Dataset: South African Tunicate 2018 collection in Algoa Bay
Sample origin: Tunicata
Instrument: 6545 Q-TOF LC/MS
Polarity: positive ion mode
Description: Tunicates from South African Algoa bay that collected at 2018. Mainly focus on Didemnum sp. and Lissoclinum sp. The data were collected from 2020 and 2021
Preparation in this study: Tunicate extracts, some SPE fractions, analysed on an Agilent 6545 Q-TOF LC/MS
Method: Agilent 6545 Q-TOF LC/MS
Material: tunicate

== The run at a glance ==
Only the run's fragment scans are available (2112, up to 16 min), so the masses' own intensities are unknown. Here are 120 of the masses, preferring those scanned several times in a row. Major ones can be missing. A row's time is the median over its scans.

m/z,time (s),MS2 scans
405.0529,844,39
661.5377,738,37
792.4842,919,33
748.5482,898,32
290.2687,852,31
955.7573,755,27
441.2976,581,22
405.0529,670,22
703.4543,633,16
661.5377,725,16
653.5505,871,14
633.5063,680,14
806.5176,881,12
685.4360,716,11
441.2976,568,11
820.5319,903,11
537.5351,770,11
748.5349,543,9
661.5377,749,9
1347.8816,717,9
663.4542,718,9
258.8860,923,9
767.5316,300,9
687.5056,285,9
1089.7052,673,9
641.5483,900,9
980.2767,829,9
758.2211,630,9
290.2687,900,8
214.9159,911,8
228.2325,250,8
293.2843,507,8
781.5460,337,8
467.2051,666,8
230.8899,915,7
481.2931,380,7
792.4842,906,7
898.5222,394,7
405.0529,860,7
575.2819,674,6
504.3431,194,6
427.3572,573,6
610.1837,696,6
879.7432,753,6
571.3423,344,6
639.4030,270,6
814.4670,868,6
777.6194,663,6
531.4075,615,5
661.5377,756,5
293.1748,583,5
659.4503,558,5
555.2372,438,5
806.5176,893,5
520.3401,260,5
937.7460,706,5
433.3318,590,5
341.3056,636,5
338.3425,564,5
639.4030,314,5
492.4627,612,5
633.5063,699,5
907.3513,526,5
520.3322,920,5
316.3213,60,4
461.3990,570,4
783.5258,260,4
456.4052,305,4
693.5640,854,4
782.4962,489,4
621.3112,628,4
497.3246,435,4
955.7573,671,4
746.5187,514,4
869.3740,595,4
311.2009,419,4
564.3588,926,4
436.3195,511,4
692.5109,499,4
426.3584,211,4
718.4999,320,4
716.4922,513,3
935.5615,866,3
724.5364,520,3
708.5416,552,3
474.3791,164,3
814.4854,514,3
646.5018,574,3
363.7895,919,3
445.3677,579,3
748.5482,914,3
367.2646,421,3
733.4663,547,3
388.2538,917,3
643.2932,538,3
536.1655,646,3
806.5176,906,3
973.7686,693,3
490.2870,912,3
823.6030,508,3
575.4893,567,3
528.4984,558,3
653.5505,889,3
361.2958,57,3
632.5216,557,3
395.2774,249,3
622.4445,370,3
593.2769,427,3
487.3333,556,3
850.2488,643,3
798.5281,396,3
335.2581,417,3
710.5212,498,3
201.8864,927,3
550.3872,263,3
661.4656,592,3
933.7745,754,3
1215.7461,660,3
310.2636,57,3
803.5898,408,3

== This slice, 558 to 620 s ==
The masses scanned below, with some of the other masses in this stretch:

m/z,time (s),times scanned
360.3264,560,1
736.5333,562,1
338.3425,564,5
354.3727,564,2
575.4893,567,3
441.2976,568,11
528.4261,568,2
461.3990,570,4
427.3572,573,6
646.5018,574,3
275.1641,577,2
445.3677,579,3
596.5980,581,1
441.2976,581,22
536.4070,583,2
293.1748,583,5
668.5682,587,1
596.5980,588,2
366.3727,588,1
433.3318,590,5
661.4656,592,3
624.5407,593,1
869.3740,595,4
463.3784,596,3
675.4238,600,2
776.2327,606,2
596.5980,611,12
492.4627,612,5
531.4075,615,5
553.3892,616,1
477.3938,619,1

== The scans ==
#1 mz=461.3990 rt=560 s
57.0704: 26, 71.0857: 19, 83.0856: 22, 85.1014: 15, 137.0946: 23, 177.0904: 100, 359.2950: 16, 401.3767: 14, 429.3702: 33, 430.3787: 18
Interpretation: Ion C30H53O3+, likely [M+H]+ of C30H52O3; structure open.
Fragment ions:
- 57.0704: C4H9+
- 71.0857: C5H11+
- 83.0856: C6H11+
- 85.1014: C6H13+
- 177.0904: C11H13O2+
- 359.2950: C24H39O2+
- 401.3767: C28H49O+ loss of C2H4O2
- 429.3702: C29H49O2+ loss of CH4O
- 430.3787: C29H50O2+•
Ranked candidates for C30H52O3 [M+H]+:
- CCCC1=C(CCC(C)(O)CCCC(C)CCCC(C)CCCC(C)C)C(=O)C(C)=CC1=O (0.06)
- COC(C)(CCCC(C)CCCC(C)CCCC(C)C)CCC1=C(C)C(=O)C(C)=C(C)C1=O (0.05)
- none of these (0.89)

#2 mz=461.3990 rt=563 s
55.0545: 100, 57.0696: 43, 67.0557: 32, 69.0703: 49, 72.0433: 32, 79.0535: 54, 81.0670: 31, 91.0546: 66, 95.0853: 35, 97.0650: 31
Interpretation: The ion is C30H53O3+.
Fragment ions:
- 55.0545: C4H7+
- 57.0696: C4H9+
- 69.0703: C5H9+
- 79.0535: C6H7+
- 91.0546: C7H7+
- 95.0853: C7H11+
- 97.0650: C6H9O+

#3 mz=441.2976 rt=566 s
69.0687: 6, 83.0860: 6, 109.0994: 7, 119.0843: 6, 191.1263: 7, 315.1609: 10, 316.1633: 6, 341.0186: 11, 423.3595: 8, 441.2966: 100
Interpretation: Tentative composition C26H42NaO4+. A better scan would help confirm this.

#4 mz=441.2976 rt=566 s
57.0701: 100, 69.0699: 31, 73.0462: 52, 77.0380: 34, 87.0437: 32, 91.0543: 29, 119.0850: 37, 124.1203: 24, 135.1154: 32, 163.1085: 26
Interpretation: Tentative composition C26H42NaO4+.
Fragment ions:
- 57.0701: C4H9+
- 69.0699: C5H9+
- 77.0380: C6H5+
- 87.0437: C4H7O2+
- 91.0543: C7H7+
- 119.0850: C9H11+
- 163.1085: C9H16NaO+

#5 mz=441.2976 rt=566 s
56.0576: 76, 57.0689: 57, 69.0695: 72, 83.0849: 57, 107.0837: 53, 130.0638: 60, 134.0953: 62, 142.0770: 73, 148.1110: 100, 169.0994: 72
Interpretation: Tentative composition C26H42NaO4+. A better scan would help confirm this.

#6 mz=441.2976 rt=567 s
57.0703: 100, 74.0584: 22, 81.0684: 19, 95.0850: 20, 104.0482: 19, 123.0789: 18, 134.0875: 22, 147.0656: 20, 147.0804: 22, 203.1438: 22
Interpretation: The ion is C26H42NaO4+. A better scan would help confirm this.
Fragment ions:
- 57.0703: C4H9+
- 95.0850: C7H11+
- 123.0789: C6H12NaO+
- 147.0656: C6H11O4+
- 147.0804: C10H11O+
- 203.1438: C14H19O+

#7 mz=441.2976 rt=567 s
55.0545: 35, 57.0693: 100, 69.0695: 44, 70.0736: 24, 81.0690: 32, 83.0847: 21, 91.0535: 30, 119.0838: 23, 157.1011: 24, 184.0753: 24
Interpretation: Tentative composition C26H42NaO4+.
Fragment ions:
- 55.0545: C4H7+
- 57.0693: C4H9+
- 69.0695: C5H9+
- 81.0690: C6H9+
- 83.0847: C6H11+
- 91.0535: C7H7+
- 157.1011: C12H13+

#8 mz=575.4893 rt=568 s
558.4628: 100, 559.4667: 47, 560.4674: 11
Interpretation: Tentative composition C34H63N4O3+.
Fragment ions:
- 558.4628: C34H60N3O3+ loss of NH3

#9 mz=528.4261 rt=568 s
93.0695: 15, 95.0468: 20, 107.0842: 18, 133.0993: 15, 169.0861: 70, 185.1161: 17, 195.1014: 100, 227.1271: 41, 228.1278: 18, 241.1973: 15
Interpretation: Tentative composition C30H58NO6+.
Fragment ions:
- 93.0695: C7H9+
- 169.0861: C9H13O3+
- 185.1161: C10H17O3+
- 195.1014: C11H15O3+
- 227.1271: C12H19O4+

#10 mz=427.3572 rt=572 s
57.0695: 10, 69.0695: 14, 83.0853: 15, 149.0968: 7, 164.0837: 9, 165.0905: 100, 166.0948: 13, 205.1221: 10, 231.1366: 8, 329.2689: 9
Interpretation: Ion C29H47O2+, likely [M+H]+ of C29H46O2; structure open.
Fragment ions:
- 57.0695: C4H9+
- 69.0695: C5H9+
- 83.0853: C6H11+
- 149.0968: C10H13O+
- 165.0905: C10H13O2+
- 205.1221: C13H17O2+
- 231.1366: C15H19O2+
Ranked candidates for C29H46O2 [M+H]+:
- CC(C)=CCCC(C)=CCCC(C)CCCC1(C)CCc2c(C)c(O)c(C)c(C)c2O1 (0.48)
- C=CC(C(C)CCC=C(C)CCCC(C)C)C1(C)CCc2c(C)c(O)c(C)c(C)c2O1 (0.05)
- none of these (0.47)

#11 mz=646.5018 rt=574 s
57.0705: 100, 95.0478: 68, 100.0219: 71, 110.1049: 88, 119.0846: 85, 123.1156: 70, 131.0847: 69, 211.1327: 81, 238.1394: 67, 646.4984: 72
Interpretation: Tentative composition C37H69NNaO6+. This ion alone may not settle the call.
Fragment ions:
- 57.0705: C4H9+
- 119.0846: C9H11+
- 131.0847: C10H11+
- 211.1327: C12H19O3+
- 646.4984: C37H69NNaO6+ (precursor)

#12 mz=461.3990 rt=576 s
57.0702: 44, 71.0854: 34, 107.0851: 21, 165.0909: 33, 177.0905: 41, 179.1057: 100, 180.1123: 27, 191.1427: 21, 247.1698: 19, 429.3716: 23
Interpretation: The ion is C30H53O3+.
Fragment ions:
- 57.0702: C4H9+
- 71.0854: C5H11+
- 107.0851: C8H11+
- 165.0909: C10H13O2+
- 177.0905: C11H13O2+
- 179.1057: C11H15O2+
- 191.1427: C13H19O+
- 247.1698: C16H23O2+
- 429.3716: C29H49O2+ loss of CH4O
Ranked candidates for C30H52O3 [M+H]+:
- COC(C)(CCCC(C)CCCC(C)CCCC(C)C)CCC1=C(C)C(=O)C(C)=C(C)C1=O (0.08)
- CCCC1=C(CCC(C)(O)CCCC(C)CCCC(C)CCCC(C)C)C(=O)C(C)=CC1=O (0.08)
- none of these (0.84)

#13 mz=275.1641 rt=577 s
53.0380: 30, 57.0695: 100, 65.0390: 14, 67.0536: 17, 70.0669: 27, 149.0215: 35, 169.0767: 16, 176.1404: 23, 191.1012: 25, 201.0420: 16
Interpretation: By mass alone: 67.0536 C5H7+, 65.0390 C5H5+, 57.0695 C4H9+, 53.0380 C4H5+. No formula scored well. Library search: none.

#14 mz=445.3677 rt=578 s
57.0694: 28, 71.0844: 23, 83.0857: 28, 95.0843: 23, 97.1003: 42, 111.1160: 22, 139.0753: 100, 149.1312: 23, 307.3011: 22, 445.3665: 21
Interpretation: The ion is C29H49O3+.
Fragment ions:
- 57.0694: C4H9+
- 83.0857: C6H11+
- 97.1003: C7H13+
- 111.1160: C8H15+
- 139.0753: C8H11O2+
- 445.3665: C29H49O3+ (precursor)

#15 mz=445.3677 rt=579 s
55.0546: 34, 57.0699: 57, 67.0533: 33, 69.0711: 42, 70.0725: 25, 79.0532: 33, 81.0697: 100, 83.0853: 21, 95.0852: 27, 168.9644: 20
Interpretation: The ion is C29H49O3+.
Fragment ions:
- 55.0546: C4H7+
- 57.0699: C4H9+
- 67.0533: C5H7+
- 79.0532: C6H7+
- 81.0697: C6H9+
- 83.0853: C6H11+
- 95.0852: C7H11+
Ranked candidates for C29H48O3 [M+H]+:
- Cc1c(C)c2c(c(C)c1O)CC(=O)C(C)(CCCC(C)CCCC(C)CCCC(C)C)O2 (0.08)
- Cc1c(C)c2c(c(C=O)c1O)CCC(C)(CCCC(C)CCCC(C)CCCC(C)C)O2 (0.07)
- Cc1cc2c(c(C)c1OC=O)CCC(C)(CCCC(C)CCCC(C)CCCC(C)C)O2 (0.06)
- Cc1c(OC=O)cc2c(c1C)OC(C)(CCCC(C)CCCC(C)CCCC(C)C)CC2 (0.04)
- Cc1c(O)c(C=O)c(C)c2c1CCC(C)(CCCC(C)CCCC(C)CCCC(C)C)O2 (0.04)
- none of these (0.71)

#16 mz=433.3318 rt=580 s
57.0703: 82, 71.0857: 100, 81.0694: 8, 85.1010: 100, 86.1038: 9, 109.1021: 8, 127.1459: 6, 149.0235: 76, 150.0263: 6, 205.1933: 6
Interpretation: Ion C27H45O4+, likely [M+H]+ of C27H44O4; structure open.
Fragment ions:
- 57.0703: C4H9+
- 71.0857: C5H11+
- 81.0694: C6H9+
- 85.1010: C6H13+
- 149.0235: C8H5O3+
Ranked candidates for C27H44O4 [M+H]+:
- CC(C)CCCCCCCOC(=O)c1ccccc1C(=O)OCCCCCCC(C)C (0.14)
- 2-O-decyl 1-O-nonyl benzene-1,2-dicarboxylate, CCCCCCCCCCOC(=O)c1ccccc1C(=O)OCCCCCCCCC (0.09)
- none of these (0.77)

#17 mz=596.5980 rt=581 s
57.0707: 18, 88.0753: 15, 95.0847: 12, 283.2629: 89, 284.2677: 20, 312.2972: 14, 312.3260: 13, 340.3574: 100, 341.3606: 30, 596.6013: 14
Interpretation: Tentative composition C38H78NO3+.
Fragment ions:
- 57.0707: C4H9+
- 88.0753: C4H10NO+
- 95.0847: C7H11+
- 283.2629: C18H35O2+
- 312.3260: C20H42NO+
- 340.3574: C22H46NO+
- 596.6013: C38H78NO3+ (precursor)

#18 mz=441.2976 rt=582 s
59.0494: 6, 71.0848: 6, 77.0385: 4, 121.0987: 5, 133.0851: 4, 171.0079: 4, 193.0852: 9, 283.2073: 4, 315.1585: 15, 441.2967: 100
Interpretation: Tentative composition C26H42NaO4+.
Fragment ions:
- 59.0494: C3H7O+
- 71.0848: C5H11+
- 77.0385: C6H5+
- 193.0852: C11H13O3+
- 441.2967: C26H42NaO4+ (precursor)
Ranked candidates for C26H42O4 [M+Na]+:
- Diisononyl phthalate, CC(C)CCCCCCOC(=O)c1ccccc1C(=O)OCCCCCCC(C)C (0.25)
- Bis(3,5,5-trimethylhexyl) phthalate, CC(CCOC(=O)c1ccccc1C(=O)OCCC(C)CC(C)(C)C)CC(C)(C)C (0.07)
- bis(2-ethylheptyl) benzene-1,2-dicarboxylate, CCCCCC(CC)COC(=O)c1ccccc1C(=O)OCC(CC)CCCCC (0.05)
- none of these (0.63)

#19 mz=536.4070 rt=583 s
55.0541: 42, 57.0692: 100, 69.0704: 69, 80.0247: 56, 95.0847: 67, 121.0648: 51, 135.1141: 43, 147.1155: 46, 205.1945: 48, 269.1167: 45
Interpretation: By mass alone: 121.0648 C8H9O+, 95.0847 C7H11+, 69.0704 C5H9+, 57.0692 C4H9+, 55.0541 C4H7+. No formula scored well. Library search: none.

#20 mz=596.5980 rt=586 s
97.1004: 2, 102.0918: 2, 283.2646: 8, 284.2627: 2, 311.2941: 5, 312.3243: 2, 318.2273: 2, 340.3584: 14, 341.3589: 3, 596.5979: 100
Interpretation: The ion is C38H78NO3+.
Fragment ions:
- 97.1004: C7H13+
- 102.0918: C5H12NO+
- 311.2941: C20H39O2+
- 312.3243: C20H42NO+
- 340.3584: C22H46NO+
- 596.5979: C38H78NO3+ (precursor)

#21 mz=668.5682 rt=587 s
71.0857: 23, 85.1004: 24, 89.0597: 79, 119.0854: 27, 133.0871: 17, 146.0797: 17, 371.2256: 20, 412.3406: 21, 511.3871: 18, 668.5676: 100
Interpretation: Ion C36H78NO9+, likely [M+NH4]+ of C36H74O9; structure open. Class: Organooxygen compounds.
Fragment ions:
- 71.0857: C5H11+
- 85.1004: C6H13+
- 119.0854: C9H11+
- 371.2256: C16H35O9+
- 668.5676: C36H78NO9+ (precursor)
Ranked candidates for C36H74O9 [M+NH4]+:
- CCCCCCCCCCOCCOCCOCCOCCOCCOCCOCCOCCOCCCCCCCCCC (0.34)
- CCCCCCCCCCCCOCCOCCOCCOCCOCCOCCOCCOCCOCCCCCCCC (0.22)
- CCCCCCCCCCCCCCCCOCCOCCOCCOCCOCCOCCOCCOCCOCCCC (0.05)
- CCCCCCCCCCCCCOCCOCCOCCOCCOCCOCCOCCOCCOCCCCCCC (0.04)
- CCCCCCCCCCCCCCCOCCOCCOCCOCCOCCOCCOCCOCCOCCCCC (0.04)
- none of these (0.31)

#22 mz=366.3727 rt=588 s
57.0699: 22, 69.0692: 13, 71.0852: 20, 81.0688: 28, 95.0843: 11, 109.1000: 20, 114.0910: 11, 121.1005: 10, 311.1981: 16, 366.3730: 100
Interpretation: The ion is C24H48NO+.

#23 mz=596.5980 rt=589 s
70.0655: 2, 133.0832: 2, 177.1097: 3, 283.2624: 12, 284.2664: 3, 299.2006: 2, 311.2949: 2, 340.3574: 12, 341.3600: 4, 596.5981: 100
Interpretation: The ion is C38H78NO3+.
Fragment ions:
- 70.0655: C4H8N+
- 283.2624: C18H35O2+
- 311.2949: C20H39O2+
- 340.3574: C22H46NO+
- 596.5981: C38H78NO3+ (precursor)

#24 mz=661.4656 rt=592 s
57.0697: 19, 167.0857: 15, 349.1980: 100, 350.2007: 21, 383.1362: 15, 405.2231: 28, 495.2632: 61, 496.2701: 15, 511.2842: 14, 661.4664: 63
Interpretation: Tentative composition C37H66NaO8+.
Fragment ions:
- 57.0697: C4H9+
- 167.0857: C13H11+
- 349.1980: C18H30NaO5+
- 405.2231: C21H34NaO6+
- 661.4664: C37H66NaO8+ (precursor)

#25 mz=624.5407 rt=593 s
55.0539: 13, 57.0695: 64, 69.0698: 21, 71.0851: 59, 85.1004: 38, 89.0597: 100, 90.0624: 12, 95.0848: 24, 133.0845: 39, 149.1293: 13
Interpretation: Ion C34H74NO8+, likely [M+NH4]+ of C34H70O8; structure open.
Fragment ions:
- 55.0539: C4H7+
- 57.0695: C4H9+
- 69.0698: C5H9+
- 71.0851: C5H11+
- 85.1004: C6H13+
- 95.0848: C7H11+
Ranked candidates for C34H70O8 [M+NH4]+:
- CCCCCCCCCCCCCCCCCCCCOCCOCCOCCOCCOCCOCCOCCO (in silico) (0.15)
- CC(C)CCCC(C)CCCC(C)CCCC(C)CCOCCOCCOCCOCCOCCOCCOCCO (0.09)
- none of these (0.76)

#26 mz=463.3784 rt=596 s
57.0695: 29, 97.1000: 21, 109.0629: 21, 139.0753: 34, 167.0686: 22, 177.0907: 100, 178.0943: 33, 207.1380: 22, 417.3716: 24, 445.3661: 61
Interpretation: The ion is C29H51O4+.
Fragment ions:
- 57.0695: C4H9+
- 139.0753: C8H11O2+
- 177.0907: C11H13O2+
- 207.1380: C13H19O2+
- 417.3716: C28H49O2+ loss of CH2O2
- 445.3661: C29H49O3+ loss of H2O

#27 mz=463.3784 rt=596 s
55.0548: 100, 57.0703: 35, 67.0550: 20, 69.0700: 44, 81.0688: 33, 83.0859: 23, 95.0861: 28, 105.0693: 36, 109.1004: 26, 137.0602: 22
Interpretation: Tentative composition C29H51O4+.
Fragment ions:
- 55.0548: C4H7+
- 57.0703: C4H9+
- 67.0550: C5H7+
- 69.0700: C5H9+
- 83.0859: C6H11+
- 95.0861: C7H11+
- 105.0693: C8H9+
- 109.1004: C8H13+
- 137.0602: C8H9O2+

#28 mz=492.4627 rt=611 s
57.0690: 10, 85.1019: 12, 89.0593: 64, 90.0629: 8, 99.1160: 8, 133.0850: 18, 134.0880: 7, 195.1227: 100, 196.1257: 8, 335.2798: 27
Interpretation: Tentative composition C28H62NO5+.
Fragment ions:
- 57.0690: C4H9+
- 85.1019: C6H13+
- 99.1160: C7H15+
- 195.1227: C8H19O5+
- 335.2798: C18H39O5+
Ranked candidates for C28H58O5 [M+NH4]+:
- 1-[2-[2-[2-(2-decoxyethoxy)ethoxy]ethoxy]ethoxy]decane, CCCCCCCCCCOCCOCCOCCOCCOCCCCCCCCCC (0.27)
- none of these (0.73)

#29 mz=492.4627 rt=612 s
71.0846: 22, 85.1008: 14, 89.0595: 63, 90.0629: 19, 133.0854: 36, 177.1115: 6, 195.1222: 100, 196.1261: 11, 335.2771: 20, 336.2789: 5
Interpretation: Tentative composition C28H62NO5+.
Fragment ions:
- 71.0846: C5H11+
- 85.1008: C6H13+
- 195.1222: C8H19O5+
- 335.2771: C18H39O5+
Ranked candidates for C28H58O5 [M+NH4]+:
- 1-[2-[2-[2-(2-decoxyethoxy)ethoxy]ethoxy]ethoxy]decane, CCCCCCCCCCOCCOCCOCCOCCOCCCCCCCCCC (0.27)
- none of these (0.73)

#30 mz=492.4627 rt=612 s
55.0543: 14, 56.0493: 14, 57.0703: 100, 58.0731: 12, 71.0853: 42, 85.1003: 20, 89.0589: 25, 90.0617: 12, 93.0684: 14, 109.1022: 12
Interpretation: Tentative composition C28H62NO5+.
Fragment ions:
- 55.0543: C4H7+
- 57.0703: C4H9+
- 71.0853: C5H11+
- 85.1003: C6H13+
Ranked candidates for C28H58O5 [M+NH4]+:
- 2-[2-[2-(2-icosoxyethoxy)ethoxy]ethoxy]ethanol, CCCCCCCCCCCCCCCCCCCCOCCOCCOCCOCCO (0.45)
- none of these (0.55)

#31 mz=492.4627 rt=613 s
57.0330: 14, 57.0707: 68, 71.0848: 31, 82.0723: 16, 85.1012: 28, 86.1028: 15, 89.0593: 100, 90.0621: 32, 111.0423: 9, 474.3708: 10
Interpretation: Ion C28H62NO5+, likely [M+NH4]+ of C28H58O5; structure open.
Fragment ions:
- 57.0330: C3H5O+
- 57.0707: C4H9+
- 71.0848: C5H11+
- 85.1012: C6H13+
Ranked candidates for C28H58O5 [M+NH4]+:
- 2-[2-[2-(2-icosoxyethoxy)ethoxy]ethoxy]ethanol, CCCCCCCCCCCCCCCCCCCCOCCOCCOCCOCCO (0.44)
- 1-[2-[2-[2-(2-butoxyethoxy)ethoxy]ethoxy]ethoxy]hexadecane, CCCCCCCCCCCCCCCCOCCOCCOCCOCCOCCCC (0.10)
- 1-[2-[2-[2-(2-decoxyethoxy)ethoxy]ethoxy]ethoxy]decane, CCCCCCCCCCOCCOCCOCCOCCOCCCCCCCCCC (0.06)
- 1-[2-[2-[2-(2-octoxyethoxy)ethoxy]ethoxy]ethoxy]dodecane, CCCCCCCCCCCCOCCOCCOCCOCCOCCCCCCCC (0.03)
- none of these (0.37)

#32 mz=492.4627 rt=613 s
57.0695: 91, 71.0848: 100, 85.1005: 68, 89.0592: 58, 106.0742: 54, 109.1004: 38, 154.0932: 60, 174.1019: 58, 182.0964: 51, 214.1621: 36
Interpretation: Tentative composition C28H62NO5+.
Fragment ions:
- 57.0695: C4H9+
- 71.0848: C5H11+
- 85.1005: C6H13+
- 109.1004: C8H13+
Ranked candidates for C28H58O5 [M+NH4]+:
- 2-[2-[2-(2-icosoxyethoxy)ethoxy]ethoxy]ethanol, CCCCCCCCCCCCCCCCCCCCOCCOCCOCCOCCO (0.26)
- none of these (0.74)

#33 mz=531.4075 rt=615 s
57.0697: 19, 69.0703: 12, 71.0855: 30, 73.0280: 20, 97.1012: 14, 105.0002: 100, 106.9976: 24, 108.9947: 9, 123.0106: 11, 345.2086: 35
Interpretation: Ion C30H59O5S+, likely [M+H]+ of C30H58O5S; structure open.
Fragment ions:
- 57.0697: C4H9+
- 69.0703: C5H9+
- 71.0855: C5H11+
- 73.0280: C3H5O2+
- 97.1012: C7H13+
- 105.0002: C3H5O2S+
- 106.9976: C2H3O5+
- 108.9947: C2H5O3S+
- 123.0106: C3H7O3S+
- 345.2086: C18H33O4S+

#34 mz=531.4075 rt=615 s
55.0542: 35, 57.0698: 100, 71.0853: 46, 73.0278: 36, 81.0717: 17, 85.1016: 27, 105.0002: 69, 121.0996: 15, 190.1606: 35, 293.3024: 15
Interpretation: [M+H]+ of C30H58O5S; a weak lead is CCCCCCCCCCCCOC(=O)CCSCCC(=O)OCCCCCCC(O)CCCCC or something close to it. A better scan would help confirm this.
Fragment ions:
- 55.0542: C4H7+
- 57.0698: C4H9+
- 71.0853: C5H11+
- 73.0278: C3H5O2+
- 85.1016: C6H13+
- 105.0002: C3H5O2S+

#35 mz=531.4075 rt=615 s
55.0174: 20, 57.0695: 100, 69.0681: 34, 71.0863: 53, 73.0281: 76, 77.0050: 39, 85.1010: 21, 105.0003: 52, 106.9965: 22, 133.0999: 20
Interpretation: Ion C30H59O5S+, likely [M+H]+ of C30H58O5S; structure open.
Fragment ions:
- 55.0174: C3H3O+
- 57.0695: C4H9+
- 71.0863: C5H11+
- 73.0281: C3H5O2+
- 77.0050: C2H5OS+
- 85.1010: C6H13+
- 105.0003: C3H5O2S+
- 106.9965: C2H3O5+
Ranked candidates for C30H58O5S [M+H]+:
- Didodecyl 3,3'-sulphinylbispropionate, CCCCCCCCCCCCOC(=O)CC[S+]([O-])CCC(=O)OCCCCCCCCCCCC (0.17)
- none of these (0.83)

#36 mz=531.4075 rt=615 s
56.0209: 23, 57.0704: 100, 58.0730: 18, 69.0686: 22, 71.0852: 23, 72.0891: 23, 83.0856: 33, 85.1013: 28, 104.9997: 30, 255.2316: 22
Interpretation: Tentative composition C30H59O5S+.
Fragment ions:
- 57.0704: C4H9+
- 71.0852: C5H11+
- 83.0856: C6H11+
- 85.1013: C6H13+
- 104.9997: C3H5O2S+
- 255.2316: C16H31O2+
Ranked candidates for C30H58O5S [M+H]+:
- Didodecyl 3,3'-sulphinylbispropionate, CCCCCCCCCCCCOC(=O)CC[S+]([O-])CCC(=O)OCCCCCCCCCCCC (0.38)
- none of these (0.62)

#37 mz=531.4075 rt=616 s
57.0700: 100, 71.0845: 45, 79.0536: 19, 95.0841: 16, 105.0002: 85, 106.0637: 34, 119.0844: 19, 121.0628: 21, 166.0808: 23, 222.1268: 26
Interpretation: Likely CCCCCCCCCCCCOC(=O)CCSCCC(=O)OCCCCCCC(O)CCCCC or a close isomer (C30H58O5S, [M+H]+). Class: Carboxylic acids and derivatives. A better scan would help confirm this.
Fragment ions:
- 57.0700: C4H9+
- 71.0845: C5H11+
- 79.0536: C6H7+
- 105.0002: C3H5O2S+
- 166.0808: C10H14S+•
Ranked candidates for C30H58O5S [M+H]+:
- CCCCCCCCCCCCOC(=O)CCSCCC(=O)OCCCCCCC(O)CCCCC (0.22)
- Didodecyl 3,3'-sulphinylbispropionate, CCCCCCCCCCCCOC(=O)CC[S+]([O-])CCC(=O)OCCCCCCCCCCCC (0.08)
- CCCCCCCCCCCCOC(=O)CCSCCC(=O)OCCCCCCCCCCCCO (in silico) (0.03)
- none of these (0.67)

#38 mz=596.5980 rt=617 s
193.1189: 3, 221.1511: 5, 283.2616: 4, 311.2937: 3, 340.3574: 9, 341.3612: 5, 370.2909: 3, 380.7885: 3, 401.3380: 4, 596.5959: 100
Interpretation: The ion is C38H78NO3+.

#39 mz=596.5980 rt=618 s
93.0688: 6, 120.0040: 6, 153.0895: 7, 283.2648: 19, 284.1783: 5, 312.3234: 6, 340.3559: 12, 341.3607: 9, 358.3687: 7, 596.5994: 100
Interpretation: Tentative composition C38H78NO3+.

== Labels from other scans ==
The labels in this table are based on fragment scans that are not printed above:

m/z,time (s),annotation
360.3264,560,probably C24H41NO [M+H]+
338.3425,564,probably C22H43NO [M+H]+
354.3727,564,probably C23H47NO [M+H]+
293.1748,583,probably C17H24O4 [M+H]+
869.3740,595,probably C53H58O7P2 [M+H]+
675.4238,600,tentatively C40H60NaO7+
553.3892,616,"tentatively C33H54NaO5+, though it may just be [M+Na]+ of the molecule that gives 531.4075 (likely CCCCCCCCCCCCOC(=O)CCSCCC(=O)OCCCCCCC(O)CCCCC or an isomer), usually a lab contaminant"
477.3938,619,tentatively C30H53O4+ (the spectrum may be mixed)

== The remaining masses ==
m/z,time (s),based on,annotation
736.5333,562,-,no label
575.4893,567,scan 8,tentatively C34H63N4O3+
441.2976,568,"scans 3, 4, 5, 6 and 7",tentatively C26H42NaO4+
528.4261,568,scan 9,tentatively C30H58NO6+
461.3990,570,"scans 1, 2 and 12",probably C30H52O3 [M+H]+
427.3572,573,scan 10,probably C29H46O2 [M+H]+
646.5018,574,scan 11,tentatively C37H69NNaO6+
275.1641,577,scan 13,no label
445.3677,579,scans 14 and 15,C29H49O3+
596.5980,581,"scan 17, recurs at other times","tentatively C38H78NO3+ (perhaps background, or a peak's tail)"
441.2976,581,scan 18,tentatively C26H42NaO4+
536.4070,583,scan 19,no label
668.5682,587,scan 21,probably C36H74O9 [M+NH4]+
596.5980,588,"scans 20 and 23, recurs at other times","C38H78NO3+ (perhaps background, or a peak's tail)"
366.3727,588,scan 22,probably C24H48NO+
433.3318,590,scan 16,probably C27H44O4 [M+H]+
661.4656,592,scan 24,tentatively C37H66NaO8+
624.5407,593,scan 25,probably C34H70O8 [M+NH4]+
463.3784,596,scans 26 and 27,C29H51O4+
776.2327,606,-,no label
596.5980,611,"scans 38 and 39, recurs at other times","probably C38H78NO3+ (perhaps background, or a peak's tail)"
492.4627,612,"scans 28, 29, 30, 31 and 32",probably C28H58O5 [M+NH4]+
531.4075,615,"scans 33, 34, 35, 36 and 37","likely CCCCCCCCCCCCOC(=O)CCSCCC(=O)OCCCCCCC(O)CCCCC or an isomer, C30H58O5S [M+H]+, usually a lab contaminant"